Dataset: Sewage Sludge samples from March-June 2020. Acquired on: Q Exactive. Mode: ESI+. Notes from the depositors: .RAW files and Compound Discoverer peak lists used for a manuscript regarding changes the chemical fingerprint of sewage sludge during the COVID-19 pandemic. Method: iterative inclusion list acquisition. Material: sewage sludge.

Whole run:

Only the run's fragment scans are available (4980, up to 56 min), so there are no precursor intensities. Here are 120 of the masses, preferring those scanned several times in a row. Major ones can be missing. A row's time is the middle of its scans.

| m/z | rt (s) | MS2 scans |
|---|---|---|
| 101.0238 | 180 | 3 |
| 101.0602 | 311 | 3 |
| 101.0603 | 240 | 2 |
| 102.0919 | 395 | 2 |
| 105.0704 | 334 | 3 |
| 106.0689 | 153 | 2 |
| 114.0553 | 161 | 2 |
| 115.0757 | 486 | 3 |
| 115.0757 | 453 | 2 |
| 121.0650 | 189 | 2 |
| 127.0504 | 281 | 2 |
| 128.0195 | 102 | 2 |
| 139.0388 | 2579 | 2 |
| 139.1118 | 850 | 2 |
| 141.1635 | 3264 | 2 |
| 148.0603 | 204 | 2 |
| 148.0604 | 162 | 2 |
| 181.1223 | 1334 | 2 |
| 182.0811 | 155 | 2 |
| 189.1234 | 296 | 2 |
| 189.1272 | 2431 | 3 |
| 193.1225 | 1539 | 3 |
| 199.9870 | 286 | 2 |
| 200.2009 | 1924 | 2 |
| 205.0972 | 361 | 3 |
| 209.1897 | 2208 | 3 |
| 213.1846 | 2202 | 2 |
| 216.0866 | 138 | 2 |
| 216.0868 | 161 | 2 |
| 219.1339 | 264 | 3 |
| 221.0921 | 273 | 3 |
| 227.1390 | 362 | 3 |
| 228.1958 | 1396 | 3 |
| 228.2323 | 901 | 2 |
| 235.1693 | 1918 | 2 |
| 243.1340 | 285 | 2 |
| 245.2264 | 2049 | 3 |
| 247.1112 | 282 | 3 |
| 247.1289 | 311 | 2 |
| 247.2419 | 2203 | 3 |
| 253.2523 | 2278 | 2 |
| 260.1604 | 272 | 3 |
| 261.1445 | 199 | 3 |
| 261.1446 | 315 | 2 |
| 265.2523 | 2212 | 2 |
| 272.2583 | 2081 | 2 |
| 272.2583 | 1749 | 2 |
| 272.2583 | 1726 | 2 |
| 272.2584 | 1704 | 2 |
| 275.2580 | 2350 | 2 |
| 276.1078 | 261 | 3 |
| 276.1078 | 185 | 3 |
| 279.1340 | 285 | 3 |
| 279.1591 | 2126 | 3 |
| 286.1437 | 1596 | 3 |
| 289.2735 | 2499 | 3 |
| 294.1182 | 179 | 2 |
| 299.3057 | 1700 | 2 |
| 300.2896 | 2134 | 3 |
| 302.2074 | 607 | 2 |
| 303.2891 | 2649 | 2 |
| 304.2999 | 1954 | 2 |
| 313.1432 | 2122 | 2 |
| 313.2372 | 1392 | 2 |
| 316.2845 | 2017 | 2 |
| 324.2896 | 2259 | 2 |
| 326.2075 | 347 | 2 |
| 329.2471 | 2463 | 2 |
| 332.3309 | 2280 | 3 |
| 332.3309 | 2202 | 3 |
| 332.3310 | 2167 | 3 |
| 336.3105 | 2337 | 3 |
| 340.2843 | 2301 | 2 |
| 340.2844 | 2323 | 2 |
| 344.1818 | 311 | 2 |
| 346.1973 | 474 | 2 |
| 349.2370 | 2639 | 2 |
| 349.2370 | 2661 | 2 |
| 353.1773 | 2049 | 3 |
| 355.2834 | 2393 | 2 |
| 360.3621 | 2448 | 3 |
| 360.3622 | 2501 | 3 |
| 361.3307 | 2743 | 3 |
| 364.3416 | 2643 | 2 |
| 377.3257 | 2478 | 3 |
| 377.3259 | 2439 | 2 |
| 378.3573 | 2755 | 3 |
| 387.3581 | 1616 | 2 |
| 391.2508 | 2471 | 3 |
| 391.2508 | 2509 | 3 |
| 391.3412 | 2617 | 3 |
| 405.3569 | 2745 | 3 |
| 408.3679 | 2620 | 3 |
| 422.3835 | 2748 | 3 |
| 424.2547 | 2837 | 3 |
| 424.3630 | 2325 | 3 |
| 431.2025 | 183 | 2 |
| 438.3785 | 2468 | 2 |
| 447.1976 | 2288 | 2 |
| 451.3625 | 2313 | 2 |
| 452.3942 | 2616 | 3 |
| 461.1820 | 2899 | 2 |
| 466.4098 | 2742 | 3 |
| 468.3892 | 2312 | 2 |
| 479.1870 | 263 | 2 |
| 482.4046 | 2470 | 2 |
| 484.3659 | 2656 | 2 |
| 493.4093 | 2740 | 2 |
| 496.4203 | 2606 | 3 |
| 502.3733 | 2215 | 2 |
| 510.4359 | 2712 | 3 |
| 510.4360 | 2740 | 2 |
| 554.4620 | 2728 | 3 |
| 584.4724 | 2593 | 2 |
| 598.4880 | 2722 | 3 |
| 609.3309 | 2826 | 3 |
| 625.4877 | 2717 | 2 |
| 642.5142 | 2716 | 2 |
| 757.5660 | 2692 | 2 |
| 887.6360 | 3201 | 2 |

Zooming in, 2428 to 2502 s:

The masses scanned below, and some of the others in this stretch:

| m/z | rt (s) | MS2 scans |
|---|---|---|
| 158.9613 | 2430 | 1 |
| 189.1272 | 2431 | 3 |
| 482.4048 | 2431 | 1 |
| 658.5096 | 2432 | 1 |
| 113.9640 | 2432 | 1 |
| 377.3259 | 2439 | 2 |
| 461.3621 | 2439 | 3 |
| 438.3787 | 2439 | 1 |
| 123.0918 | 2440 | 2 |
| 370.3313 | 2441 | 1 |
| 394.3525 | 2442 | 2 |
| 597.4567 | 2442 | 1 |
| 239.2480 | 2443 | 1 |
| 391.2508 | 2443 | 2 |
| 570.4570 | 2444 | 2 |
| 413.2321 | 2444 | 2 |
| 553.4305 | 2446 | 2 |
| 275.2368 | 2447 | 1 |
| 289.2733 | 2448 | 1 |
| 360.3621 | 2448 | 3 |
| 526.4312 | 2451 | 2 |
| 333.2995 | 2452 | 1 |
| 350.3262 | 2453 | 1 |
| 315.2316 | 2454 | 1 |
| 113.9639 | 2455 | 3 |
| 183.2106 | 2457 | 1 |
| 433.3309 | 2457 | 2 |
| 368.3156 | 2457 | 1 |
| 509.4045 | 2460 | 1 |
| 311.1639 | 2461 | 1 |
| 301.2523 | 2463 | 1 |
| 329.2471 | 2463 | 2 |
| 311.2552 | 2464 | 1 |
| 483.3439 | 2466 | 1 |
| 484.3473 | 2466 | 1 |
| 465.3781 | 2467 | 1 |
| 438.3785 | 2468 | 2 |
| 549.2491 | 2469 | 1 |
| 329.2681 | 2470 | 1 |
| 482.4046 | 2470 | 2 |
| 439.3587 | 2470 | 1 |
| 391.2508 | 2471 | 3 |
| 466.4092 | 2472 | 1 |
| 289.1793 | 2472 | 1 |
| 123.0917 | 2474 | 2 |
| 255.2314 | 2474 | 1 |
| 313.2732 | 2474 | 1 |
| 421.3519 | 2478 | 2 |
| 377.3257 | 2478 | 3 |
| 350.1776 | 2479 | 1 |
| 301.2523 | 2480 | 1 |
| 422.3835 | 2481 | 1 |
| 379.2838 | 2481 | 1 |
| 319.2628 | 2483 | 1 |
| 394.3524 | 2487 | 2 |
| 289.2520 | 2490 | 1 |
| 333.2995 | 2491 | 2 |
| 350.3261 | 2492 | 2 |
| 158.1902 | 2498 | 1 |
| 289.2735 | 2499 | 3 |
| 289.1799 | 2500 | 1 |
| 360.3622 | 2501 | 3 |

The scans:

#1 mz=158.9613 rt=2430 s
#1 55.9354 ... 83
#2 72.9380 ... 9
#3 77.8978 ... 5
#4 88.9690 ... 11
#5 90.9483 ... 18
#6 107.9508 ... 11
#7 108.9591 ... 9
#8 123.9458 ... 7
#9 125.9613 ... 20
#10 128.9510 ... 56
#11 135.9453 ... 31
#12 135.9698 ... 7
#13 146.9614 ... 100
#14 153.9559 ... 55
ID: Reads as salt cluster ion. Confidence 0.80.

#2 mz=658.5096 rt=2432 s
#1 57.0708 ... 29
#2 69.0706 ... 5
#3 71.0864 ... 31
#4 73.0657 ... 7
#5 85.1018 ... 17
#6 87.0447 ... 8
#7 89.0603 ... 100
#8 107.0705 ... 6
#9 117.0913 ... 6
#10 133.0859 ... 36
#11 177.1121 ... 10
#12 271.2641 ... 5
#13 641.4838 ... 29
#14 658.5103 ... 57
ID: Ion C33H72NO11+, likely [M+NH4]+ of C33H68O11; structure open. Confidence 0.71.
Chance of each structure for C33H68O11 [M+NH4]+:
  C13-Alcohol-10-ethoxylate, CCCCCCCCCCCCCOCCOCCOCCOCCOCCOCCOCCOCCOCCOCCO: 0.21
  CCCCCCCCCCCC(C)OCCOCCOCCOCCOCCOCCOCCOCCOCCOCCO: 0.20
  CC(C)CCCCCCCCCCOCCOCCOCCOCCOCCOCCOCCOCCOCCOCCO: 0.05
  other: 0.54
Annotated peaks:
  658.5103: precursor
  271.2641: C17H35O2+
  177.1121: C8H17O4+
  133.0859: C6H13O3+
  117.0913: C6H13O2+
  107.0705: C4H11O3+
  89.0603: C4H9O2+
  87.0447: C4H7O2+
  85.1018: C6H13+
  73.0657: C4H9O+
  71.0864: C5H11+
  69.0706: C5H9+
  57.0708: C4H9+

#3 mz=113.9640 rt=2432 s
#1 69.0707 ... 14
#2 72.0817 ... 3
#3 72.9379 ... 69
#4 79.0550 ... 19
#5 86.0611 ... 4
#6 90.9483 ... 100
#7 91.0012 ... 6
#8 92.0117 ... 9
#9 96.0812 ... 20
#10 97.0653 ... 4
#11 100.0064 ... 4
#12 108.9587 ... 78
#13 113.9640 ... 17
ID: Likely iron adduct ion: FeC2H4NO+. Confidence 0.97.

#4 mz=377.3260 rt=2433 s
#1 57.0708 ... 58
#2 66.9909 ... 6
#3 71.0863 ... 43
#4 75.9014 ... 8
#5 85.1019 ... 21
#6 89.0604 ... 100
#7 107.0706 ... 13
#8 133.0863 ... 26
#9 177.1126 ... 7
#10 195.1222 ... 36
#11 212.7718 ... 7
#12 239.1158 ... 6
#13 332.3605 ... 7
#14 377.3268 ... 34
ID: [M+H]+ of C21H44O5; a weak lead is 2-[2-[2-(2-tridecoxyethoxy)ethoxy]ethoxy]ethanol, CCCCCCCCCCCCCOCCOCCOCCOCCO or something close to it. Confidence 0.58. Likely class: Organooxygen compounds.
Annotated peaks:
  377.3268: precursor
  107.0706: C4H11O3+
  85.1019: C6H13+
  71.0863: C5H11+
  57.0708: C4H9+

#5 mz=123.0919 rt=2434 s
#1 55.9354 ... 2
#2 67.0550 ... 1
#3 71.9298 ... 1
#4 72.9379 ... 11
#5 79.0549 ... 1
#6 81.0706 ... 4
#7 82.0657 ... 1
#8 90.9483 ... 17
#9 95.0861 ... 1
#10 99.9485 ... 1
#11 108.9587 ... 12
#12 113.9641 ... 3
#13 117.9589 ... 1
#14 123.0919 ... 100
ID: Ion formula probably C7H11N2+. This spectrum alone may not be enough to confirm it.

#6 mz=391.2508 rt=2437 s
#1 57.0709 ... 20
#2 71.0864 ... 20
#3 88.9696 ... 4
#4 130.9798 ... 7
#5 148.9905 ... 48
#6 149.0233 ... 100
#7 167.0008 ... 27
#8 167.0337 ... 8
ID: Ion formula probably C20H39O5S+. This ion alone may not settle the call. Confidence 0.65.
Annotated peaks:
  167.0008: C4H7O5S+
  148.9905: C4H5O4S+
  130.9798: C4H3O3S+
  88.9696: C2HO2S+
  71.0864: C5H11+
  57.0709: C4H9+

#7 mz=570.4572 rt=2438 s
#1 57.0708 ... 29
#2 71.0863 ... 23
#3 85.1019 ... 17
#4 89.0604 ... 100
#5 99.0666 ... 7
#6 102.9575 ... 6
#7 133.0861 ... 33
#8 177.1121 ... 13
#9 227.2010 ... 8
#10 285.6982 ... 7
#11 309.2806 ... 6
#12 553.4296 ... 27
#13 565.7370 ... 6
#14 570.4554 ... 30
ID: [M+NH4]+ of C29H60O9; a weak lead is CCCCCCCCCCCCCOCCOCCOCCOCCOCCOCCOCCOCCO or something close to it. Confidence 0.52. Likely class: Organooxygen compounds.
Annotated peaks:
  570.4554: precursor
  309.2806: C20H37O2+
  227.2010: C14H27O2+
  177.1121: C8H17O4+
  133.0861: C6H13O3+
  89.0604: C4H9O2+
  85.1019: C6H13+
  71.0863: C5H11+
  57.0708: C4H9+

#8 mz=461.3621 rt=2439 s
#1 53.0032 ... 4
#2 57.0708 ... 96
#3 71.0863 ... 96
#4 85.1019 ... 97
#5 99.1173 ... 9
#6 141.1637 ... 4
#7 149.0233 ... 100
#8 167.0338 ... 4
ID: [M+H]+ of C29H48O4; a weak lead is CC(C)CCCCCCCCOC(=O)c1ccccc1C(=O)OCCCCCCCC(C)C or something close to it. Confidence 0.51.
Chance of each structure for C29H48O4 [M+H]+:
  CC(C)CCCCCCCCOC(=O)c1ccccc1C(=O)OCCCCCCCC(C)C: 0.16
  1-O-decyl 2-O-undecyl benzene-1,2-dicarboxylate, CCCCCCCCCCCOC(=O)c1ccccc1C(=O)OCCCCCCCCCC: 0.08
  CC(C)CCCCCCCCCCOC(=O)c1ccccc1C(=O)OCCCCCC(C)C: 0.05
  1-O-decyl 2-O-(9-methyldecyl) benzene-1,2-dicarboxylate, CCCCCCCCCCOC(=O)c1ccccc1C(=O)OCCCCCCCCC(C)C: 0.04
  2-O-(8-methylnonyl) 1-O-undecyl benzene-1,2-dicarboxylate, CCCCCCCCCCCOC(=O)c1ccccc1C(=O)OCCCCCCCC(C)C: 0.03
  other: 0.64
Annotated peaks:
  149.0233: C8H5O3+
  99.1173: C7H15+
  85.1019: C6H13+
  71.0863: C5H11+
  57.0708: C4H9+
  53.0032: C3HO+

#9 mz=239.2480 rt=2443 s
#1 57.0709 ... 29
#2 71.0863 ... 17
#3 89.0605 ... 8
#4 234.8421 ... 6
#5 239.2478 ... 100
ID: Ion C15H31N2+, likely [M+H]+ of C15H30N2; structure open. A better scan would help confirm this. Confidence 0.89.
Chance of each structure for C15H30N2 [M+H]+:
  3-(dodecylamino)propanenitrile, CCCCCCCCCCCCNCCC#N: 0.17
  other: 0.83
Annotated peaks:
  239.2478: precursor
  71.0863: C5H11+ (C10H20N2 lost)
  57.0709: C4H9+ (C11H22N2 lost)

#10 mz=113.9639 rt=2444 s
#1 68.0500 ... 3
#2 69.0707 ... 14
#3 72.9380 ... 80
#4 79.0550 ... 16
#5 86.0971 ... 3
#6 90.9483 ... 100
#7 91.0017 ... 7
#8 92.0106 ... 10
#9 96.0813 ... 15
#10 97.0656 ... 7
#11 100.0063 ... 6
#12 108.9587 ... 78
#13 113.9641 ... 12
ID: Likely iron adduct ion: FeC2H4NO+. Confidence 0.97.

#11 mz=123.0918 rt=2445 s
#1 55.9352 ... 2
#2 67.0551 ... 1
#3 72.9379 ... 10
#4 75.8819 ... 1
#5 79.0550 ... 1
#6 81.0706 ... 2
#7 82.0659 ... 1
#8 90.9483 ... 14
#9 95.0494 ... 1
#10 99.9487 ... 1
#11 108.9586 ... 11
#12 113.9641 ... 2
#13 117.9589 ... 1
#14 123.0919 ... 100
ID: Ion formula probably C7H11N2+. This spectrum alone may not be enough to confirm it.

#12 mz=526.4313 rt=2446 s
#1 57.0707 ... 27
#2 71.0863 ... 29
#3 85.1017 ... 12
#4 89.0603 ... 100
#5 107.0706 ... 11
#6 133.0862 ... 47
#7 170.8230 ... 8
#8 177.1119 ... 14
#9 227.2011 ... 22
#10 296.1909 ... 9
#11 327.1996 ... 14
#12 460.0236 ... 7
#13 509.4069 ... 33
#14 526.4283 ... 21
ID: [M+NH4]+ of C27H56O8; a weak lead is CCCCCCCCCCCCCOCCOCCOCCOCCOCCOCCOCCO or something close to it. Confidence 0.68.
Annotated peaks:
  526.4283: precursor
  509.4069: C27H57O8+ (NH3 lost)
  227.2011: C14H27O2+
  107.0706: C4H11O3+
  85.1017: C6H13+
  71.0863: C5H11+
  57.0707: C4H9+

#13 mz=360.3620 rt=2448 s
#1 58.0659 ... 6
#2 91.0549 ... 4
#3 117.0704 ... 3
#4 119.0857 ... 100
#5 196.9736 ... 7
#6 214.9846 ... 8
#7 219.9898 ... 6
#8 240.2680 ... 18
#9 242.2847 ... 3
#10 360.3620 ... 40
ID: Tentative formulas, best first: C25H46N+, score 0.66. If C25H46N+: assigned product ions: 119.0857 C9H11+, 58.0659 C3H8N+.

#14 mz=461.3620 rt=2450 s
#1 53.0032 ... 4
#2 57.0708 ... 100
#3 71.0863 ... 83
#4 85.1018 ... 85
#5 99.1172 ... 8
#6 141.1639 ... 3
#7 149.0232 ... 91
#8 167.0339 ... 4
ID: [M+H]+ of C29H48O4; a weak lead is CC(C)CCCCCCCCOC(=O)c1ccccc1C(=O)OCCCCCCCC(C)C or something close to it. Confidence 0.51. Likely class: Benzene and substituted derivatives.
Chance of each structure for C29H48O4 [M+H]+:
  CC(C)CCCCCCCCOC(=O)c1ccccc1C(=O)OCCCCCCCC(C)C: 0.16
  1-O-decyl 2-O-undecyl benzene-1,2-dicarboxylate, CCCCCCCCCCCOC(=O)c1ccccc1C(=O)OCCCCCCCCCC: 0.08
  CC(C)CCCCCCCCCCOC(=O)c1ccccc1C(=O)OCCCCCC(C)C: 0.05
  1-O-decyl 2-O-(9-methyldecyl) benzene-1,2-dicarboxylate, CCCCCCCCCCOC(=O)c1ccccc1C(=O)OCCCCCCCCC(C)C: 0.04
  2-O-(8-methylnonyl) 1-O-undecyl benzene-1,2-dicarboxylate, CCCCCCCCCCCOC(=O)c1ccccc1C(=O)OCCCCCCCC(C)C: 0.03
  other: 0.64
Annotated peaks:
  149.0232: C8H5O3+
  99.1172: C7H15+
  85.1018: C6H13+
  71.0863: C5H11+
  57.0708: C4H9+

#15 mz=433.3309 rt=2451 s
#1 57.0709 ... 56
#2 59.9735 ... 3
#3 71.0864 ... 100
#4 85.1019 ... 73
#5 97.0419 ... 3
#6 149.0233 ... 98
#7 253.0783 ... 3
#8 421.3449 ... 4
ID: Ion C27H45O4+, likely [M+H]+ of C27H44O4; structure open. Confidence 0.92. Likely class: Benzene and substituted derivatives.
Chance of each structure for C27H44O4 [M+H]+:
  CC(C)CCCCCCCOC(=O)c1ccccc1C(=O)OCCCCCCC(C)C: 0.14
  2-O-decyl 1-O-nonyl benzene-1,2-dicarboxylate, CCCCCCCCCCOC(=O)c1ccccc1C(=O)OCCCCCCCCC: 0.09
  other: 0.77
Annotated peaks:
  149.0233: C8H5O3+
  85.1019: C6H13+
  71.0864: C5H11+
  57.0709: C4H9+

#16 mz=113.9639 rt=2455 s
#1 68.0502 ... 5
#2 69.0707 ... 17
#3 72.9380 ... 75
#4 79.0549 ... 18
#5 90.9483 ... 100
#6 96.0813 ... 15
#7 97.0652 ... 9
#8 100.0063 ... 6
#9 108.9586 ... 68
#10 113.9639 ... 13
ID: Likely iron adduct ion: FeC2H4NO+. Confidence 0.97.

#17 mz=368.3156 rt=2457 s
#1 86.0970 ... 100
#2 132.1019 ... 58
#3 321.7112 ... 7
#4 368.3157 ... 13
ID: Ion C22H42NO3+, likely [M+H]+ of C22H41NO3; structure open. Confidence 0.75. Likely class: Carboxylic acids and derivatives.
Annotated peaks:
  368.3157: precursor
  132.1019: C6H14NO2+
  86.0970: C5H12N+

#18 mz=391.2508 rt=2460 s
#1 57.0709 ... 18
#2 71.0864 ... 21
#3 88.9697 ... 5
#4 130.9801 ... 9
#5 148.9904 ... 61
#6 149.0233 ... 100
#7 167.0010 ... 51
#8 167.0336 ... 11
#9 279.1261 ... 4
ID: Ion formula probably C20H39O5S+. This ion alone may not settle the call. Confidence 0.68.
Annotated peaks:
  167.0010: C4H7O5S+
  148.9904: C4H5O4S+
  130.9801: C4H3O3S+
  88.9697: C2HO2S+
  71.0864: C5H11+
  57.0709: C4H9+

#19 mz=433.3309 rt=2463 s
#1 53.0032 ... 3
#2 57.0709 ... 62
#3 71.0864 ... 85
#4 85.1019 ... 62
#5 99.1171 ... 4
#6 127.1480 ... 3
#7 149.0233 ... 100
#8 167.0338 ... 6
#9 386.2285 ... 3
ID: Ion C27H45O4+, likely [M+H]+ of C27H44O4; structure open. Confidence 0.92. Likely class: Benzene and substituted derivatives.
Chance of each structure for C27H44O4 [M+H]+:
  CC(C)CCCCCCCOC(=O)c1ccccc1C(=O)OCCCCCCC(C)C: 0.14
  2-O-decyl 1-O-nonyl benzene-1,2-dicarboxylate, CCCCCCCCCCOC(=O)c1ccccc1C(=O)OCCCCCCCCC: 0.09
  other: 0.77
Annotated peaks:
  167.0338: C8H7O4+
  149.0233: C8H5O3+
  85.1019: C6H13+
  71.0864: C5H11+
  57.0709: C4H9+

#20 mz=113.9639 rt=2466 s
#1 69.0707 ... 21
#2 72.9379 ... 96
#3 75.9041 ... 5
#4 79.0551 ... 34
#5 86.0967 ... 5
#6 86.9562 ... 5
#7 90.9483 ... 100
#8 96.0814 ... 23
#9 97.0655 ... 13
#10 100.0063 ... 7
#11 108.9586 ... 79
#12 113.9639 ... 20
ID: Likely iron adduct ion: FeC2H4NO+. Confidence 0.97.

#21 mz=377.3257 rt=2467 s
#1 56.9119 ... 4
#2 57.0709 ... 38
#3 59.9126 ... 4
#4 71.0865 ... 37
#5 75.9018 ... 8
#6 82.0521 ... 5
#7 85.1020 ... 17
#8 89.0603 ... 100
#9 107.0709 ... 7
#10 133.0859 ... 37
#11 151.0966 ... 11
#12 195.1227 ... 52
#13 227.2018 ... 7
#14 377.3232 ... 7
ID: [M+H]+ of C21H44O5; a weak lead is 2-[2-[2-(2-tridecoxyethoxy)ethoxy]ethoxy]ethanol, CCCCCCCCCCCCCOCCOCCOCCOCCO or something close to it. Confidence 0.58. Likely class: Organooxygen compounds.
Annotated peaks:
  377.3232: precursor
  195.1227: C8H19O5+ (C13H26 lost)
  151.0966: C6H15O4+
  107.0709: C4H11O3+
  85.1020: C6H13+
  71.0865: C5H11+
  57.0709: C4H9+

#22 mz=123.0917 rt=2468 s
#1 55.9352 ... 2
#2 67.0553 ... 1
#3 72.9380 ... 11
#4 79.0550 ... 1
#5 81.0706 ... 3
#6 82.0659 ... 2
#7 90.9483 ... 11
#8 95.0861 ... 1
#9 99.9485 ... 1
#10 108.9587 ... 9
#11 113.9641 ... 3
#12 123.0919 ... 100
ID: Ion formula probably C7H11N2+. This spectrum alone may not be enough to confirm it.

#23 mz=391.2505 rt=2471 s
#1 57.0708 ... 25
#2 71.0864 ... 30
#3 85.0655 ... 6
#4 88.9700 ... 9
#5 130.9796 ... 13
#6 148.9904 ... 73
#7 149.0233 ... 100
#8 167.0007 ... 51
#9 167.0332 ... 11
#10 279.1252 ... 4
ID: Ion formula probably C20H39O5S+. This ion alone may not settle the call. Confidence 0.57.
Annotated peaks:
  167.0007: C4H7O5S+
  148.9904: C4H5O4S+
  130.9796: C4H3O3S+
  88.9700: C2HO2S+
  85.0655: C5H9O+
  71.0864: C5H11+
  57.0708: C4H9+

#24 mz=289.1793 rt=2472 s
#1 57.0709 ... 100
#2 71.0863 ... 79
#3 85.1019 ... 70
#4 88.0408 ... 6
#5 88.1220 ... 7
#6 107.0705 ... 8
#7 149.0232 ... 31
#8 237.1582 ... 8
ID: Low-mass fragments fit 107.0705 C4H11O3+, 85.1019 C6H13+.

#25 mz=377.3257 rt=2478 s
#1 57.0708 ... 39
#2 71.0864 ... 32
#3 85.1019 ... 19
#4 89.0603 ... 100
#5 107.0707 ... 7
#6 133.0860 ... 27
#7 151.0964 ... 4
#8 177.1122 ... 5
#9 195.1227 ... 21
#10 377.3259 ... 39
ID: [M+H]+ of C21H44O5; a weak lead is 2-[2-[2-(2-tridecoxyethoxy)ethoxy]ethoxy]ethanol, CCCCCCCCCCCCCOCCOCCOCCOCCO or something close to it. Confidence 0.58. Likely class: Organooxygen compounds.
Annotated peaks:
  377.3259: precursor
  195.1227: C8H19O5+ (C13H26 lost)
  151.0964: C6H15O4+
  107.0707: C4H11O3+
  85.1019: C6H13+
  71.0864: C5H11+
  57.0708: C4H9+

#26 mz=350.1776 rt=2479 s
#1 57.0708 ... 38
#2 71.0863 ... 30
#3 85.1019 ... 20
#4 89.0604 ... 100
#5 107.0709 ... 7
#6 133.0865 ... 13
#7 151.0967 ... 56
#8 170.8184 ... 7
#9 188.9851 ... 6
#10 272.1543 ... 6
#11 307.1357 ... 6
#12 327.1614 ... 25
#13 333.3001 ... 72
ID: Low-mass fragments fit 133.0865 C6H13O3+, 107.0709 C4H11O3+, 89.0604 C4H9O2+, 85.1019 C6H13+, 71.0863 C5H11+. Commonly read as 89.0604 (polyethylene glycol unit), though other structures fit.

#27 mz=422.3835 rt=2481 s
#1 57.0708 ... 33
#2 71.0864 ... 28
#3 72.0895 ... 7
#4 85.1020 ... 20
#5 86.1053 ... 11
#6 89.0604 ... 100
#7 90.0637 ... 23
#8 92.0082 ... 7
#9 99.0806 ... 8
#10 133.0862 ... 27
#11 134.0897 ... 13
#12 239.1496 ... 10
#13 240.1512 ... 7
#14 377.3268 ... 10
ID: [M+NH4]+ of C23H48O5; a weak lead is 2-[2-[2-(2-pentadecoxyethoxy)ethoxy]ethoxy]ethanol, CCCCCCCCCCCCCCCOCCOCCOCCOCCO or something close to it. Confidence 0.57. Likely class: Organooxygen compounds.
Annotated peaks:
  377.3268: C21H45O5+ (C2H7N lost)
  99.0806: C6H11O+
  85.1020: C6H13+
  71.0864: C5H11+
  57.0708: C4H9+

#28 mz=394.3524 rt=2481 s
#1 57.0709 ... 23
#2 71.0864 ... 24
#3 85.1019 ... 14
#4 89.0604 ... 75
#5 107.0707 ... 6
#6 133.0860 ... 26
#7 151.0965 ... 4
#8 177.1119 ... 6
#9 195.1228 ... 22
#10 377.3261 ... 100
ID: Ion C21H48NO5+, likely [M+NH4]+ of C21H44O5; structure open. Confidence 0.98. Likely class: Organooxygen compounds.
Annotated peaks:
  195.1228: C8H19O5+ (C13H29N lost)
  107.0707: C4H11O3+
  85.1019: C6H13+
  71.0864: C5H11+
  57.0709: C4H9+

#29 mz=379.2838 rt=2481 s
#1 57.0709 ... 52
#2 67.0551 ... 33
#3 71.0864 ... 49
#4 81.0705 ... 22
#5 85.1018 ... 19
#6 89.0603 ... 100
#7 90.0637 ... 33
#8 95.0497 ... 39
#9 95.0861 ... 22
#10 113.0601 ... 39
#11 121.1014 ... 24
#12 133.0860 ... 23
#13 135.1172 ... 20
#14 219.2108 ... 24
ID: Ion formula probably C23H39O4+. Confidence 0.51.
Chance of each structure for C23H38O4 [M+H]+:
  Persenone A, CCCCCC=CCC=CCCCCCC=CC(=O)CC(O)COC(C)=O: 0.05
  CCCCCC1(OC(=O)COC(=O)C(C)CC)C2CC3CC1CC(C)(C3)C2: 0.04
  CCC(C)C(=O)OCC(=O)OC1(CCC(C)C)C2CC3CC1CC(C)(C3)C2: 0.04
  CCC(C)CC1(OC(=O)COC(=O)C(C)CC)C2CC3CC1CC(C)(C3)C2: 0.04
  other: 0.83
Annotated peaks:
  219.2108: C16H27+ (C7H12O4 lost)
  135.1172: C10H15+
  121.1014: C9H13+
  113.0601: C6H9O2+
  95.0861: C7H11+
  95.0497: C6H7O+
  85.1018: C6H13+
  81.0705: C6H9+
  71.0864: C5H11+
  67.0551: C5H7+
  57.0709: C4H9+

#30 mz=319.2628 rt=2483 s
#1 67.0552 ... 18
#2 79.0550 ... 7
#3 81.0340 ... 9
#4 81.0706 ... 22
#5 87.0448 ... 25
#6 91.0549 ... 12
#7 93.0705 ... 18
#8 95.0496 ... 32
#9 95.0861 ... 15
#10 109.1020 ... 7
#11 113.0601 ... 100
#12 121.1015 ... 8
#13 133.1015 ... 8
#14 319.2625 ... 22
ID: Tentatively the lipid FA 20:4 methyl ester (C21H34O2, [M+H]+). Confidence 0.60.
Annotated peaks:
  319.2625: precursor
  133.1015: C10H13+ (C11H22O2 lost)
  121.1015: C9H13+ (C12H22O2 lost)
  113.0601: C6H9O2+
  109.1020: C8H13+
  95.0861: C7H11+
  95.0496: C6H7O+
  93.0705: C7H9+
  91.0549: C7H7+
  87.0448: C4H7O2+
  81.0706: C6H9+
  81.0340: C5H5O+
  79.0550: C6H7+
  67.0552: C5H7+

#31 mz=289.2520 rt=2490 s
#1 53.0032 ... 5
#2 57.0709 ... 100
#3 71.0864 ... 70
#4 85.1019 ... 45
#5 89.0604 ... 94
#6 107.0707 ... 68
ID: Ion formula probably C20H33O+. Confidence 0.59.
Annotated peaks:
  85.1019: C6H13+
  71.0864: C5H11+
  57.0709: C4H9+
  53.0032: C3HO+

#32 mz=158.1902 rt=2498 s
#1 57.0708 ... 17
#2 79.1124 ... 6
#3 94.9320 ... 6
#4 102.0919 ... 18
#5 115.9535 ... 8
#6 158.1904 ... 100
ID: Ion formula C10H24N+; adduct and structure open.

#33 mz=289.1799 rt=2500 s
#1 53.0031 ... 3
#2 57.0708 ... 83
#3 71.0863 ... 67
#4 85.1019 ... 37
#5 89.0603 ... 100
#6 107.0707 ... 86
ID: Ion formula probably C18H25O3+. Confidence 0.79.
Annotated peaks:
  107.0707: C4H11O3+ (C14H14 lost)
  85.1019: C6H13+
  71.0863: C5H11+
  57.0708: C4H9+

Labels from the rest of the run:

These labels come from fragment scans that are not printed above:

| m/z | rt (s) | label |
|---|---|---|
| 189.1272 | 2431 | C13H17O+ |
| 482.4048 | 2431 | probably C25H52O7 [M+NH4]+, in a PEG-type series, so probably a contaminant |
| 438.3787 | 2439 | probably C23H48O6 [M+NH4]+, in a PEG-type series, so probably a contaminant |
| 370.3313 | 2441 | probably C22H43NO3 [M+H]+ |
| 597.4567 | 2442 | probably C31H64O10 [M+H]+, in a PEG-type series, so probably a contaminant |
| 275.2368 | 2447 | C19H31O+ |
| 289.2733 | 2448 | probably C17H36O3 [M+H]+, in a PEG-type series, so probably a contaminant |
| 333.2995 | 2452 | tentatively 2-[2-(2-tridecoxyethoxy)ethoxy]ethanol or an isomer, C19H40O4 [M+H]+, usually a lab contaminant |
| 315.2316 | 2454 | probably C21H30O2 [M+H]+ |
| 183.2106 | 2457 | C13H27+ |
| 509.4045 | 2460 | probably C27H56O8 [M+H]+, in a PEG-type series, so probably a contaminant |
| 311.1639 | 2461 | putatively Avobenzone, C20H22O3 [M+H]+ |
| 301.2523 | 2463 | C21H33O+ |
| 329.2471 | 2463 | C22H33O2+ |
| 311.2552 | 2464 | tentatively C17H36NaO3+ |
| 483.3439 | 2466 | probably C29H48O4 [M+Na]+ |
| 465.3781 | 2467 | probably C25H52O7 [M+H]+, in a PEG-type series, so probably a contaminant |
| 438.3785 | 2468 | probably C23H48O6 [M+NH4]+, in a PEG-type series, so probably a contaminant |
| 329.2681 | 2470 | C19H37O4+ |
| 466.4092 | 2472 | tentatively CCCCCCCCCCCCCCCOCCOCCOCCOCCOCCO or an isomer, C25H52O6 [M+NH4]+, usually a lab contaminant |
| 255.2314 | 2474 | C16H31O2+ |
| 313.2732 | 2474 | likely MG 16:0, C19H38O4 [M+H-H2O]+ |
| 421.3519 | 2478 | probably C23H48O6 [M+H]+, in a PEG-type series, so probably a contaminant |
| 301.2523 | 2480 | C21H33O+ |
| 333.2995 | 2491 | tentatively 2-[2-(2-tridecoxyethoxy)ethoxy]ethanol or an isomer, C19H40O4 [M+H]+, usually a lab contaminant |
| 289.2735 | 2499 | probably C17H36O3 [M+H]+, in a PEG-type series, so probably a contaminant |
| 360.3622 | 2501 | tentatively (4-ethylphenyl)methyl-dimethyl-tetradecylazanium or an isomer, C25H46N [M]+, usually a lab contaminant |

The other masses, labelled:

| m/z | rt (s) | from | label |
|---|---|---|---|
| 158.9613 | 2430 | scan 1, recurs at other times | probably a salt cluster ion (perhaps background, or a peak's tail) |
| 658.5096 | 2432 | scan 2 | probably C33H68O11 [M+NH4]+ |
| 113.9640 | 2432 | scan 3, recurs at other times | probably an iron adduct ion (perhaps background, or a peak's tail) |
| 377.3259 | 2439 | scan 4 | tentatively 2-[2-[2-(2-tridecoxyethoxy)ethoxy]ethoxy]ethanol or an isomer, C21H44O5 [M+H]+, usually a lab contaminant |
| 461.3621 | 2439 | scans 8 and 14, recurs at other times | tentatively CC(C)CCCCCCCCOC(=O)c1ccccc1C(=O)OCCCCCCCC(C)C or an isomer, C29H48O4 [M+H]+, usually a lab contaminant (perhaps background, or a peak's tail) |
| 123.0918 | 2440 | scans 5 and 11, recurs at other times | tentatively C7H11N2+ (perhaps background, or a peak's tail) |
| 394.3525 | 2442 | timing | probably [M+NH4]+ of the molecule that gives 377.3259 (C21H44O5), usually a lab contaminant |
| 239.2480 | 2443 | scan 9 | probably C15H30N2 [M+H]+ |
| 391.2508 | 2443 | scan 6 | tentatively C20H39O5S+ |
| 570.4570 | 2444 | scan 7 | tentatively CCCCCCCCCCCCCOCCOCCOCCOCCOCCOCCOCCOCCO or an isomer, C29H60O9 [M+NH4]+, usually a lab contaminant |
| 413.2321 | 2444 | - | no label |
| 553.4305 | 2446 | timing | probably [M+H]+ of the molecule that gives 570.4570 (tentatively CCCCCCCCCCCCCOCCOCCOCCOCCOCCOCCOCCOCCO or an isomer), usually a lab contaminant |
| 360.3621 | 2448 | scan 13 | no label |
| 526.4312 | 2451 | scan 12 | tentatively CCCCCCCCCCCCCOCCOCCOCCOCCOCCOCCOCCO or an isomer, C27H56O8 [M+NH4]+, usually a lab contaminant |
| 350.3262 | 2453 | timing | probably [M+NH4]+ of the molecule that gives 333.2995 (tentatively 2-[2-(2-tridecoxyethoxy)ethoxy]ethanol or an isomer), usually a lab contaminant |
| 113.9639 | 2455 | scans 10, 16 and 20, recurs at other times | probably an iron adduct ion (perhaps background, or a peak's tail) |
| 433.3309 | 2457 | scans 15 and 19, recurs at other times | probably C27H44O4 [M+H]+ (perhaps background, or a peak's tail) |
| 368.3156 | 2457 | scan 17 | probably C22H41NO3 [M+H]+ |
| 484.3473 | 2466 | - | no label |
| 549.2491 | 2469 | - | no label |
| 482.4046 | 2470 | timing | probably [M+NH4]+ of the molecule that gives 465.3781 (C25H52O7), in a PEG-type series, so probably a contaminant |
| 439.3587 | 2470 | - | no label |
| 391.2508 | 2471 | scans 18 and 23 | tentatively C20H39O5S+ |
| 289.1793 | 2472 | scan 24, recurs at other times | no label (perhaps background, or a peak's tail) |
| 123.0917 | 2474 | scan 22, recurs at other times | tentatively C7H11N2+ (perhaps background, or a peak's tail) |
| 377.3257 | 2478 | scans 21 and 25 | tentatively 2-[2-[2-(2-tridecoxyethoxy)ethoxy]ethoxy]ethanol or an isomer, C21H44O5 [M+H]+, usually a lab contaminant |
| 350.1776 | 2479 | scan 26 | no label |
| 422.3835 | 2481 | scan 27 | tentatively 2-[2-[2-(2-pentadecoxyethoxy)ethoxy]ethoxy]ethanol or an isomer, C23H48O5 [M+NH4]+, usually a lab contaminant |
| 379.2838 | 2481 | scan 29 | tentatively C23H39O4+ |
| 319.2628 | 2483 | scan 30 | tentatively FA 20:4 methyl ester, C21H34O2 [M+H]+ |
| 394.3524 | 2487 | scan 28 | probably C21H44O5 [M+NH4]+, in a PEG-type series, so probably a contaminant |
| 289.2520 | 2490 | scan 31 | tentatively C20H33O+ |
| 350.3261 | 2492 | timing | probably [M+NH4]+ of the molecule that gives 333.2995 (tentatively 2-[2-(2-tridecoxyethoxy)ethoxy]ethanol or an isomer), usually a lab contaminant |
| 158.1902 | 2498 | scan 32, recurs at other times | probably C10H24N+ (perhaps background, or a peak's tail) |
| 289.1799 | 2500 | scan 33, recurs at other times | tentatively C18H25O3+ (perhaps background, or a peak's tail) |

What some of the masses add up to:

- At 2439 s, 2 masses probably come from one molecule, tentatively 2-[2-[2-(2-tridecoxyethoxy)ethoxy]ethoxy]ethanol or an isomer (C21H44O5), usually a lab contaminant: 377.3259 [M+H]+ and 394.3525 [M+NH4]+.
- At 2444 s, 2 masses probably come from one molecule, tentatively CCCCCCCCCCCCCOCCOCCOCCOCCOCCOCCOCCOCCO or an isomer (C29H60O9), usually a lab contaminant: 570.4570 [M+NH4]+ and 553.4305 [M+H]+.
- At 2452 s, 2 masses probably come from one molecule, tentatively 2-[2-(2-tridecoxyethoxy)ethoxy]ethanol or an isomer (C19H40O4), usually a lab contaminant: 333.2995 [M+H]+ and 350.3262 [M+NH4]+.
- At 2467 s, 2 masses probably come from one molecule, C25H52O7, in a PEG-type series, so probably a contaminant: 465.3781 [M+H]+ and 482.4046 [M+NH4]+.
- At 2491 s, 2 masses probably come from one molecule, tentatively 2-[2-(2-tridecoxyethoxy)ethoxy]ethanol or an isomer (C19H40O4), usually a lab contaminant: 333.2995 [M+H]+ and 350.3261 [M+NH4]+.